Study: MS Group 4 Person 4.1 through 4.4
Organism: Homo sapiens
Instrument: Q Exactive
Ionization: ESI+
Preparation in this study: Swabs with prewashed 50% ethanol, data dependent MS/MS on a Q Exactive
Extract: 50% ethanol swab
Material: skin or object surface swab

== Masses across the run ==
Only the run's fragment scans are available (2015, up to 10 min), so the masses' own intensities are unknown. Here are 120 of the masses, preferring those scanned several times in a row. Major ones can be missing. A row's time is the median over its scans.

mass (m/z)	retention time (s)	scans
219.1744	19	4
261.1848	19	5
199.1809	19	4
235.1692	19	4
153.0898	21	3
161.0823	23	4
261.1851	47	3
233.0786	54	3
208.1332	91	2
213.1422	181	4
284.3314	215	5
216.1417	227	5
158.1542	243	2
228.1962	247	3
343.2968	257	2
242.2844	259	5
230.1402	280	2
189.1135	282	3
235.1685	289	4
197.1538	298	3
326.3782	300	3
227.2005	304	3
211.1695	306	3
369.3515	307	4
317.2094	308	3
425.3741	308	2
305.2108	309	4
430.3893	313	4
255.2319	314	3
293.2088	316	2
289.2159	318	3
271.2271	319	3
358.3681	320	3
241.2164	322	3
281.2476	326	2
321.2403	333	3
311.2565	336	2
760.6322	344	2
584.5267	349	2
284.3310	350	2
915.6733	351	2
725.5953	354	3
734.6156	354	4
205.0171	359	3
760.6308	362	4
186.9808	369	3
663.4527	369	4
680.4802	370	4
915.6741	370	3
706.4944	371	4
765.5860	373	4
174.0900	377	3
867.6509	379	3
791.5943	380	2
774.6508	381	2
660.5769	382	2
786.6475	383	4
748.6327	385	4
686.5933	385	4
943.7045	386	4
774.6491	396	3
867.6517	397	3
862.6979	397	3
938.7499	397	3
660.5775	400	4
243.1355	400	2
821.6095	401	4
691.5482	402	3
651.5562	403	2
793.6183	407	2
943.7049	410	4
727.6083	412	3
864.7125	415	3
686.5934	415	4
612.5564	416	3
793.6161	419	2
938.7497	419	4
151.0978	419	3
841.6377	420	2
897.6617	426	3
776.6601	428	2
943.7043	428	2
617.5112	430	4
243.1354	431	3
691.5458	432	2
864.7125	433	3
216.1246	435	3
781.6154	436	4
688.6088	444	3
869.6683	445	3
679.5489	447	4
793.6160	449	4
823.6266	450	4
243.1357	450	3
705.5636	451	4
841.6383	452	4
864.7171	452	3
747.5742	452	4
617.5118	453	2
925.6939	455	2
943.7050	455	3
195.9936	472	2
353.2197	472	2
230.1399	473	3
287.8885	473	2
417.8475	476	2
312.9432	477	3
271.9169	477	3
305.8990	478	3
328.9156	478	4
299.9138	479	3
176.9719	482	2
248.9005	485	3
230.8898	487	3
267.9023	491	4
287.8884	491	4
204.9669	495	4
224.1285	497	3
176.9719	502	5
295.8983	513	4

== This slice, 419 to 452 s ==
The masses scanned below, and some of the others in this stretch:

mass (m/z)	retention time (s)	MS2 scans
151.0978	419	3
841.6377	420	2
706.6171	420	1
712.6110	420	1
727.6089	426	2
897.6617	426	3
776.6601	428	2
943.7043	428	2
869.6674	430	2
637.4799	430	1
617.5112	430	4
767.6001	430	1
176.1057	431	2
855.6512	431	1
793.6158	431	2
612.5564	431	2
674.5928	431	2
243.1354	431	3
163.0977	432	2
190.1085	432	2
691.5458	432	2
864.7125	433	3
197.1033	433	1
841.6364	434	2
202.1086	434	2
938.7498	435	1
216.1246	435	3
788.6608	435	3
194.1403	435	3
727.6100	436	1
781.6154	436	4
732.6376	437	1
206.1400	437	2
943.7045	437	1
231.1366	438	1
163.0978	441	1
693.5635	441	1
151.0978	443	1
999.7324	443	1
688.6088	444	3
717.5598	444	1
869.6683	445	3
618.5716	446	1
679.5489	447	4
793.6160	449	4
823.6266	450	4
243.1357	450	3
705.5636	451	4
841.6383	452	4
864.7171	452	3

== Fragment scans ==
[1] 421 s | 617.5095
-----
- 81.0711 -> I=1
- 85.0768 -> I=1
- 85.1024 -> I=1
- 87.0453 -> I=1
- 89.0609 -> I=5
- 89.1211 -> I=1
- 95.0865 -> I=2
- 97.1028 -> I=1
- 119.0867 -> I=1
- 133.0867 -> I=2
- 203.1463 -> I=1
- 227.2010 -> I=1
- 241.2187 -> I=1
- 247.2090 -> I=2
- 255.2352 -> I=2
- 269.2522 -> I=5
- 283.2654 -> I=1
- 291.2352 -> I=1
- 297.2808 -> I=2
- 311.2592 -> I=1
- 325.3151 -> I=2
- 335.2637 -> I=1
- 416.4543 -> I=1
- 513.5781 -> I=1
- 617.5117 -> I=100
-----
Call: By mass alone: 133.0867 C6H13O3+, 95.0865 C7H11+, 85.0768 C4H9N2+. Possible markers: 133.0867 (polyethylene glycol unit).

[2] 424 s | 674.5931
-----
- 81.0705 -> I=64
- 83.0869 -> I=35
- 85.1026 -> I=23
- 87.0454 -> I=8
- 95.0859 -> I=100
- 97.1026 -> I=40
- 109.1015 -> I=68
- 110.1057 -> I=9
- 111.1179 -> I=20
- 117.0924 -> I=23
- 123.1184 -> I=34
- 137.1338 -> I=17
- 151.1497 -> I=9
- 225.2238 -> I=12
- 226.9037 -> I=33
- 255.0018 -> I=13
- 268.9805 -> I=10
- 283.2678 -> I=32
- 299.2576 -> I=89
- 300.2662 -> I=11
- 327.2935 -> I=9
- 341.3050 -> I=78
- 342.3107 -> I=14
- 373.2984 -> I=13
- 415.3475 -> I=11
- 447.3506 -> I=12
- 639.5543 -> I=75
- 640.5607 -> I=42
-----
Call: Tentative composition C39H80NO7+.

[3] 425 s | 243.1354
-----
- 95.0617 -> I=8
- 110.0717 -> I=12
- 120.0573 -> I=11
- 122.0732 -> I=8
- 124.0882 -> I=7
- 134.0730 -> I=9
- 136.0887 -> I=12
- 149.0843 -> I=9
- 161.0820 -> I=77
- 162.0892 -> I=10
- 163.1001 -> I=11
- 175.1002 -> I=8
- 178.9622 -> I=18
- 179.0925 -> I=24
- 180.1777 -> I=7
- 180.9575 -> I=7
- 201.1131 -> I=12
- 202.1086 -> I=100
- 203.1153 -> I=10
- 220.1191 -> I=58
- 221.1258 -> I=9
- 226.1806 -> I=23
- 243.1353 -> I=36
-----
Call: The ion is C12H15N6+. This ion alone may not settle the call.

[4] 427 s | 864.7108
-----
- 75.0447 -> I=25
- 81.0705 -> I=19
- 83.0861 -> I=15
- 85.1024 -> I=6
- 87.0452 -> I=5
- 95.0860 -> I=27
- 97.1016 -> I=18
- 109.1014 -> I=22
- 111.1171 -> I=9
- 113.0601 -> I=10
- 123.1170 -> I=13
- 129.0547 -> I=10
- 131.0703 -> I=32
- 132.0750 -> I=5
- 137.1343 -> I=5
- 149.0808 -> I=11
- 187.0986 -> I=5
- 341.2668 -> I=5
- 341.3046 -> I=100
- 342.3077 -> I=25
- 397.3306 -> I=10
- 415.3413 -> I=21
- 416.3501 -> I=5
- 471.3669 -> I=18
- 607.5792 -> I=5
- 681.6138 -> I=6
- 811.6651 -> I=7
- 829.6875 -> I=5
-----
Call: Tentative composition C55H94NO6+. The call may need more than this one scan. Estimated probability 0.67.
Annotated peaks:
75.0447: C3H7O2+
81.0705: C6H9+
83.0861: C6H11+
85.1024: C6H13+
87.0452: C4H7O2+
95.0860: C7H11+
97.1016: C7H13+
109.1014: C8H13+
111.1171: C8H15+
113.0601: C6H9O2+
123.1170: C9H15+
129.0547: C6H9O3+
131.0703: C6H11O3+
149.0808: C6H13O4+
811.6651: C55H87O4+ (2 H2O + NH3 lost)

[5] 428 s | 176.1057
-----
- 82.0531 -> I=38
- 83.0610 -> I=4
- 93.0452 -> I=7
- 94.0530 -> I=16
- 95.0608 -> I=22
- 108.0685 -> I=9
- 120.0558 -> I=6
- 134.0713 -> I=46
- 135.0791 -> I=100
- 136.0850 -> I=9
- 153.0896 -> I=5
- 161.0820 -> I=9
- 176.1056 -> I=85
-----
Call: By mass alone: 134.0713 C7H8N3+, 120.0558 C6H6N3+.

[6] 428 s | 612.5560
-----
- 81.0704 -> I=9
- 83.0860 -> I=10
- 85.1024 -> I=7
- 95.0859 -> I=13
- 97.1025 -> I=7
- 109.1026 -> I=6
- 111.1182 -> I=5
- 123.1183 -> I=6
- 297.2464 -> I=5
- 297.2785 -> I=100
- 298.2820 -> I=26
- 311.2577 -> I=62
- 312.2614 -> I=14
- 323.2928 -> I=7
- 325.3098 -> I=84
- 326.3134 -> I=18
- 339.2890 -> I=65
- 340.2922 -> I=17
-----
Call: By mass alone: 95.0859 C7H11+, 83.0860 C6H11+, 81.0704 C6H9+.

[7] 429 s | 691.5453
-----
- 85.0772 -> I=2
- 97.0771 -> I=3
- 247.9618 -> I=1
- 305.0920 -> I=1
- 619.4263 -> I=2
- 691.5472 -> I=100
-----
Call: Tentative composition C40H76NaO7+. This ion alone may not settle the call.

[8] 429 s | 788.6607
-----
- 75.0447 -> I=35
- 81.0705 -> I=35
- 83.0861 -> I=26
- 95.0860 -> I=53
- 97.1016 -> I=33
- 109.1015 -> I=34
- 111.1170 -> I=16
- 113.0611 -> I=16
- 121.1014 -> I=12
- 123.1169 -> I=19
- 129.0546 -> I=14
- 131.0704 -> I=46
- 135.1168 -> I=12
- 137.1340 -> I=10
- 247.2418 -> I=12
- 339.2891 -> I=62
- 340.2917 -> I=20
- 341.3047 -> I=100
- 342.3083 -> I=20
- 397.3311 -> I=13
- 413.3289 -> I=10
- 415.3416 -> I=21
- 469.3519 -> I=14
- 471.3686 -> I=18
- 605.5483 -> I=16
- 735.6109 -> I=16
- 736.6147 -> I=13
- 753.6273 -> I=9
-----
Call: Ion C45H90NO9+, likely [M+NH4]+ of C45H86O9; structure open. Estimated probability 0.93.
Annotated peaks:
75.0447: C3H7O2+
81.0705: C6H9+
83.0861: C6H11+
95.0860: C7H11+
97.1016: C7H13+
109.1015: C8H13+
111.1170: C8H15+
113.0611: C6H9O2+
121.1014: C9H13+
123.1169: C9H15+
129.0546: C6H9O3+
131.0704: C6H11O3+
135.1168: C10H15+
137.1340: C10H17+
413.3289: C24H45O5+
471.3686: C27H51O6+
753.6273: C45H85O8+ (H2O + NH3 lost)
Chance of each structure for C45H86O9 [M+NH4]+:
CCCCCCCCC=CCCCCCCCC(=O)OCC(O)COCC(O)COCC(O)COC(=O)CCCCCCCCCCCCCCCCC (in silico): 13%
CCCCCCCCC=CCCCCCCCC(=O)OCC(COC(=O)CCCCCCCCCCCCCCCCC)OCC(CO)OCC(O)CO: 5%
not listed: 82%

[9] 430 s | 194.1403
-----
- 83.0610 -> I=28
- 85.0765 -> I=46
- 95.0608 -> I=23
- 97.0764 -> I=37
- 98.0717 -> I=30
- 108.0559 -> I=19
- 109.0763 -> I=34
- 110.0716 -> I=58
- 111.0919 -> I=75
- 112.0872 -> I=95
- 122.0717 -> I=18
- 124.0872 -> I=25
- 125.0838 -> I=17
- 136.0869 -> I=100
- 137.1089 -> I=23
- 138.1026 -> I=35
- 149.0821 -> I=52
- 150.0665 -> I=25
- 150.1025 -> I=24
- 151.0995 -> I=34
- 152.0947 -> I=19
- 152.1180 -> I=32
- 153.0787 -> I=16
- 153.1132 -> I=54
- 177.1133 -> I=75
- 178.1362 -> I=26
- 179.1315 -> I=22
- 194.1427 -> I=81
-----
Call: Losses from the precursor: C3H6 to 152.0947, C2H7N to 149.0821. By mass alone: 138.1026 C7H12N3+, 124.0872 C6H10N3+, 122.0717 C6H8N3+, 112.0872 C5H10N3+, 111.0919 C6H11N2+, 110.0716 C5H8N3+, 109.0763 C6H9N2+, 108.0559 C5H6N3+, 98.0717 C4H8N3+, 97.0764 C5H9N2+, 95.0608 C5H7N2+, 85.0765 C4H9N2+, 83.0610 C4H7N2+. Possible markers: 110.0716 (histidine immonium).

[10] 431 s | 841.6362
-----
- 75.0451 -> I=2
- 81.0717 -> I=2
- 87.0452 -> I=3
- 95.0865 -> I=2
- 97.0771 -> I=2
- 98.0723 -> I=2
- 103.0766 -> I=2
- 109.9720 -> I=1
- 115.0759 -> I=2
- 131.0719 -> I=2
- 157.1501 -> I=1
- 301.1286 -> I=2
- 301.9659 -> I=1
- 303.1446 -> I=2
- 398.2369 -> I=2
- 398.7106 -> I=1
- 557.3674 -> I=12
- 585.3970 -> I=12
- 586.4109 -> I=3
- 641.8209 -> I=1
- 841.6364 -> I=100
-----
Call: By mass alone: 115.0759 C6H11O2+, 95.0865 C7H11+.

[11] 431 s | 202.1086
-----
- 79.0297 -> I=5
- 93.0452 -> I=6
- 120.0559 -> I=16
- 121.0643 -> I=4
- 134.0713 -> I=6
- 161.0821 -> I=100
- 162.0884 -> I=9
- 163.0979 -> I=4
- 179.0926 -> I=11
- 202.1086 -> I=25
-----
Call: The ion is C10H12N5+. Estimated probability 0.99.
Annotated peaks:
79.0297: C4H3N2+
93.0452: C5H5N2+
120.0559: C6H6N3+ (C4H6N2 lost)
134.0713: C7H8N3+ (C3H4N2 lost)
161.0821: C8H9N4+ (C2H3N lost)
163.0979: C8H11N4+ (C2HN lost)
202.1086: C10H12N5+ precursor

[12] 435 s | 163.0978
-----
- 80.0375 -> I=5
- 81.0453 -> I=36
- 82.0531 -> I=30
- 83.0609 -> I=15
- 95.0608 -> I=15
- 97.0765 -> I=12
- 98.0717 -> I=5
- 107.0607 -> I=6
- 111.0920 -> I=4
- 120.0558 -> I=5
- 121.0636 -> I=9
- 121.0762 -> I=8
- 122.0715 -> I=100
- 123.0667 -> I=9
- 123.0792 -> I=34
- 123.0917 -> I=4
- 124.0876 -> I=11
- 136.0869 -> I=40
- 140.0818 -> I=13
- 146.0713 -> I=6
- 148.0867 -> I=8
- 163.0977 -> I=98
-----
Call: The ion is C8H11N4+. Estimated probability 1.00.
Annotated peaks:
81.0453: C4H5N2+ (C4H6N2 lost)
83.0609: C4H7N2+ (C4H4N2 lost)
95.0608: C5H7N2+ (C3H4N2 lost)
97.0765: C5H9N2+ (C3H2N2 lost)
98.0717: C4H8N3+ (C4H3N lost)
107.0607: C6H7N2+ (C2H4N2 lost)
120.0558: C6H6N3+ (C2H5N lost)
121.0762: C7H9N2+ (CH2N2 lost)
122.0715: C6H8N3+ (C2H3N lost)
123.0667: C5H7N4+ (C3H4 lost)
123.0792: C6H9N3+•
123.0917: C7H11N2+ (CN2 lost)
124.0876: C6H10N3+ (C2HN lost)
136.0869: C7H10N3+ (HCN lost)
146.0713: C8H8N3+ (NH3 lost)
163.0977: C8H11N4+ precursor

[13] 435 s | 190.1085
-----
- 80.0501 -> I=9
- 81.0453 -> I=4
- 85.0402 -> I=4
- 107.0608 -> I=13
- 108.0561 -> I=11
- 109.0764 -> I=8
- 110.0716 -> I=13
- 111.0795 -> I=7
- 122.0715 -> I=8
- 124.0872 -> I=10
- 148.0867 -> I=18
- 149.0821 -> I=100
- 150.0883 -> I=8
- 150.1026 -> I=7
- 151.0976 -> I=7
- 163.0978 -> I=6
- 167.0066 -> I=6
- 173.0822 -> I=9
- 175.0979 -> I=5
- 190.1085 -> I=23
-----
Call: The ion is C9H12N5+. Estimated probability 0.97.
Annotated peaks:
80.0501: C5H6N+
81.0453: C4H5N2+
107.0608: C6H7N2+ (C3H5N3 lost)
108.0561: C5H6N3+ (C4H6N2 lost)
109.0764: C6H9N2+ (C3H3N3 lost)
110.0716: C5H8N3+ (C4H4N2 lost)
122.0715: C6H8N3+ (C3H4N2 lost)
124.0872: C6H10N3+ (C3H2N2 lost)
148.0867: C8H10N3+ (CH2N2 lost)
149.0821: C7H9N4+ (C2H3N lost)
150.1026: C8H12N3+ (CN2 lost)
151.0976: C7H11N4+ (C2HN lost)
163.0978: C8H11N4+ (HCN lost)
173.0822: C9H9N4+ (NH3 lost)
190.1085: C9H12N5+ precursor

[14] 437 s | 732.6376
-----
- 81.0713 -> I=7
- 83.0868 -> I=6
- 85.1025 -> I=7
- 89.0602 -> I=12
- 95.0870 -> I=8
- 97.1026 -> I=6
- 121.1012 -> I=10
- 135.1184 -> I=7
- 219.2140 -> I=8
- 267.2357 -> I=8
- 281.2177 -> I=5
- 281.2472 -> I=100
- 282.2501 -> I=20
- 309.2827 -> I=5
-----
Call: By mass alone: 121.1012 C9H13+, 89.0602 C4H9O2+.

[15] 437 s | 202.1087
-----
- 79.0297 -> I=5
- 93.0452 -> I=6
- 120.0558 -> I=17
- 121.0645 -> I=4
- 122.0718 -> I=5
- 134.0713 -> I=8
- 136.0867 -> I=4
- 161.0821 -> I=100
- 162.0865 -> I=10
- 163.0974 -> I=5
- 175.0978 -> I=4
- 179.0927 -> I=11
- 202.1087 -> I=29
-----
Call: The ion is C10H12N5+. Estimated probability 0.99.
Annotated peaks:
79.0297: C4H3N2+
93.0452: C5H5N2+
120.0558: C6H6N3+ (C4H6N2 lost)
122.0718: C6H8N3+ (C4H4N2 lost)
134.0713: C7H8N3+ (C3H4N2 lost)
136.0867: C7H10N3+ (C3H2N2 lost)
161.0821: C8H9N4+ (C2H3N lost)
175.0978: C9H11N4+ (HCN lost)
202.1087: C10H12N5+ precursor

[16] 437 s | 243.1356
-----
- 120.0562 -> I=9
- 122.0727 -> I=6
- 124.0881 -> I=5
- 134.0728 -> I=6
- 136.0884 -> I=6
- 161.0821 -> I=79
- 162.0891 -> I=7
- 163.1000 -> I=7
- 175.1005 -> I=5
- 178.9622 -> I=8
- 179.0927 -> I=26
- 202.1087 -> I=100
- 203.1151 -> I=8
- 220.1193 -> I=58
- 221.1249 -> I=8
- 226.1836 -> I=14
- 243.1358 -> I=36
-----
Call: The ion is C12H15N6+. This ion alone may not settle the call. Estimated probability 0.97.
Annotated peaks:
120.0562: C6H6N3+
122.0727: C6H8N3+
124.0881: C6H10N3+
134.0728: C7H8N3+
136.0884: C7H10N3+
161.0821: C8H9N4+ (C4H6N2 lost)
202.1087: C10H12N5+ (C2H3N lost)
243.1358: C12H15N6+ precursor

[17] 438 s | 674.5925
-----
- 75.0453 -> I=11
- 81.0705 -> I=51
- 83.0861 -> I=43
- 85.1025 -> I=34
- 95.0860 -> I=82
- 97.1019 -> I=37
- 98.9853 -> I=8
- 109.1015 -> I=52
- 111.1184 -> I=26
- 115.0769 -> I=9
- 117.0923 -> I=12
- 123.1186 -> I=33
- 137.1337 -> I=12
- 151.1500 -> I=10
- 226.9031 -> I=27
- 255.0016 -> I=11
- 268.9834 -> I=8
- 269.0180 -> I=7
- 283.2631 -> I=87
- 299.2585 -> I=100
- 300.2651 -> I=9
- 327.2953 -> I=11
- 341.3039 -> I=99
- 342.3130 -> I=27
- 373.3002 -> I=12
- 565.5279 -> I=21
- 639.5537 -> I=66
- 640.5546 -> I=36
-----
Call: The ion is C39H80NO7+. Estimated probability 0.99. Class: Glycerolipids.
Annotated peaks:
75.0453: C3H7O2+
81.0705: C6H9+
83.0861: C6H11+
85.1025: C6H13+
95.0860: C7H11+
97.1019: C7H13+
109.1015: C8H13+
117.0923: C6H13O2+
137.1337: C10H17+
299.2585: C18H35O3+
640.5546: C38H74NO6+

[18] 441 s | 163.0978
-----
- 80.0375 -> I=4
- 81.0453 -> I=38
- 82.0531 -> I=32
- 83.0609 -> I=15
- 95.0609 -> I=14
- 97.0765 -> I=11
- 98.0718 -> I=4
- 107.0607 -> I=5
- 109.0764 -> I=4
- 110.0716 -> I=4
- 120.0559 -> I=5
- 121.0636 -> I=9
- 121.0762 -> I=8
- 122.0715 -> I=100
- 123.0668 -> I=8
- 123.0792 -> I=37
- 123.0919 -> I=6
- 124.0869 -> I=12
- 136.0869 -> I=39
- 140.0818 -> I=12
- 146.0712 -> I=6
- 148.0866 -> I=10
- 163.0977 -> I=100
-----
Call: The ion is C8H11N4+. Estimated probability 1.00.
Annotated peaks:
81.0453: C4H5N2+ (C4H6N2 lost)
83.0609: C4H7N2+ (C4H4N2 lost)
95.0609: C5H7N2+ (C3H4N2 lost)
97.0765: C5H9N2+ (C3H2N2 lost)
98.0718: C4H8N3+ (C4H3N lost)
107.0607: C6H7N2+ (C2H4N2 lost)
109.0764: C6H9N2+ (C2H2N2 lost)
110.0716: C5H8N3+ (C3H3N lost)
120.0559: C6H6N3+ (C2H5N lost)
121.0762: C7H9N2+ (CH2N2 lost)
122.0715: C6H8N3+ (C2H3N lost)
123.0668: C5H7N4+ (C3H4 lost)
123.0792: C6H9N3+•
123.0919: C7H11N2+ (CN2 lost)
124.0869: C6H10N3+ (C2HN lost)
136.0869: C7H10N3+ (HCN lost)
146.0712: C8H8N3+ (NH3 lost)
163.0977: C8H11N4+ precursor

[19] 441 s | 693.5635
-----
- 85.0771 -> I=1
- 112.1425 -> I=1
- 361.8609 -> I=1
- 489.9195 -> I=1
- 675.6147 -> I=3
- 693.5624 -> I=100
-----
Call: Reads as inorganic or metal-containing ion. Estimated probability 0.65.

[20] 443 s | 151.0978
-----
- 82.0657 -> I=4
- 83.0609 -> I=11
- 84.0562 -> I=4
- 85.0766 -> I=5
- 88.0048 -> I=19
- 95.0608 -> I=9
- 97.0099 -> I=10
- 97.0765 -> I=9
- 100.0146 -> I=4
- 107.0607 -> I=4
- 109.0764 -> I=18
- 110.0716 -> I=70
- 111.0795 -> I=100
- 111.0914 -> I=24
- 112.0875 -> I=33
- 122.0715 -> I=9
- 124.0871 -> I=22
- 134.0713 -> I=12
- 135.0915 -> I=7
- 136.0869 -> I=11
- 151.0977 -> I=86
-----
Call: The ion is C7H11N4+. Estimated probability 0.99.
Annotated peaks:
82.0657: C5H8N+ (C2H3N3 lost)
83.0609: C4H7N2+ (C3H4N2 lost)
84.0562: C3H6N3+ (C4H5N lost)
85.0766: C4H9N2+ (C3H2N2 lost)
95.0608: C5H7N2+ (C2H4N2 lost)
97.0765: C5H9N2+ (C2H2N2 lost)
107.0607: C6H7N2+ (CH4N2 lost)
109.0764: C6H9N2+ (CH2N2 lost)
110.0716: C5H8N3+ (C2H3N lost)
111.0914: C6H11N2+ (CN2 lost)
112.0875: C5H10N3+ (C2HN lost)
122.0715: C6H8N3+ (CH3N lost)
124.0871: C6H10N3+ (HCN lost)
134.0713: C7H8N3+ (NH3 lost)
151.0977: C7H11N4+ precursor

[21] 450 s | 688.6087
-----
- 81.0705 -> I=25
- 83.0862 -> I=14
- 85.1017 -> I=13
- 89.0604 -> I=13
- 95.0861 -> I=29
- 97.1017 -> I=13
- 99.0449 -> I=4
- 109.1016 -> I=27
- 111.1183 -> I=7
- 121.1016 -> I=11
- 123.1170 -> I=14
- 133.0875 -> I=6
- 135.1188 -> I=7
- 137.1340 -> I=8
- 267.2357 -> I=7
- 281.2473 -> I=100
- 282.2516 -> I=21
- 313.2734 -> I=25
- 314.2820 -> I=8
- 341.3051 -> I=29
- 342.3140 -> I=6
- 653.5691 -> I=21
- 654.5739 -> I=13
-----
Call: The ion is C40H82NO7+. This scan alone may not settle the call.

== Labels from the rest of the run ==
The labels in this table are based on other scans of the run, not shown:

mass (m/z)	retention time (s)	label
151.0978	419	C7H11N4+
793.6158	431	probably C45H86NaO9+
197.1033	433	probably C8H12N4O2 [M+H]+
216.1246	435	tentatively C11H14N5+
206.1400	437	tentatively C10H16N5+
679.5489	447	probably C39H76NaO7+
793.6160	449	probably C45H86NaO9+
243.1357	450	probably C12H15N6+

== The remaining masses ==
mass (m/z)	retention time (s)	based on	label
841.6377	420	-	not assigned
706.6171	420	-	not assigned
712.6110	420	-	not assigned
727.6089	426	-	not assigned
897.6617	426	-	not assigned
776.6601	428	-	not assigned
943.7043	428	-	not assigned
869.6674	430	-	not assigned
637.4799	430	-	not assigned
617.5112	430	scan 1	not assigned
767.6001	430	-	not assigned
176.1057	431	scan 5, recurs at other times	not assigned (perhaps background, or a peak's tail)
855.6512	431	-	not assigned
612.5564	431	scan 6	not assigned
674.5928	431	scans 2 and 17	tentatively C39H80NO7+
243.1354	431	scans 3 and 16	probably C12H15N6+
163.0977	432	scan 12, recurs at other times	C8H11N4+ (perhaps background, or a peak's tail)
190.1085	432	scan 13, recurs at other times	C9H12N5+ (perhaps background, or a peak's tail)
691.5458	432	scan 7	tentatively C40H76NaO7+
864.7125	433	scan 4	tentatively C55H94NO6+
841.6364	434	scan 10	not assigned
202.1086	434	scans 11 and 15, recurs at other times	C10H12N5+ (perhaps background, or a peak's tail)
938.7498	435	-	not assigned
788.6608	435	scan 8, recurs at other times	probably C45H86O9 [M+NH4]+ (perhaps background, or a peak's tail)
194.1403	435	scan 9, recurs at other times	not assigned (perhaps background, or a peak's tail)
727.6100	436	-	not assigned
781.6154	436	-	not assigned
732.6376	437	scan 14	not assigned
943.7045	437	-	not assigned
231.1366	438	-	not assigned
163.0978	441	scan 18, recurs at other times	C8H11N4+ (perhaps background, or a peak's tail)
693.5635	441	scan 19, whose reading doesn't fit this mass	not assigned
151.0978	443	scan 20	C7H11N4+
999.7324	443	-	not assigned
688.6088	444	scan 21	probably C40H82NO7+
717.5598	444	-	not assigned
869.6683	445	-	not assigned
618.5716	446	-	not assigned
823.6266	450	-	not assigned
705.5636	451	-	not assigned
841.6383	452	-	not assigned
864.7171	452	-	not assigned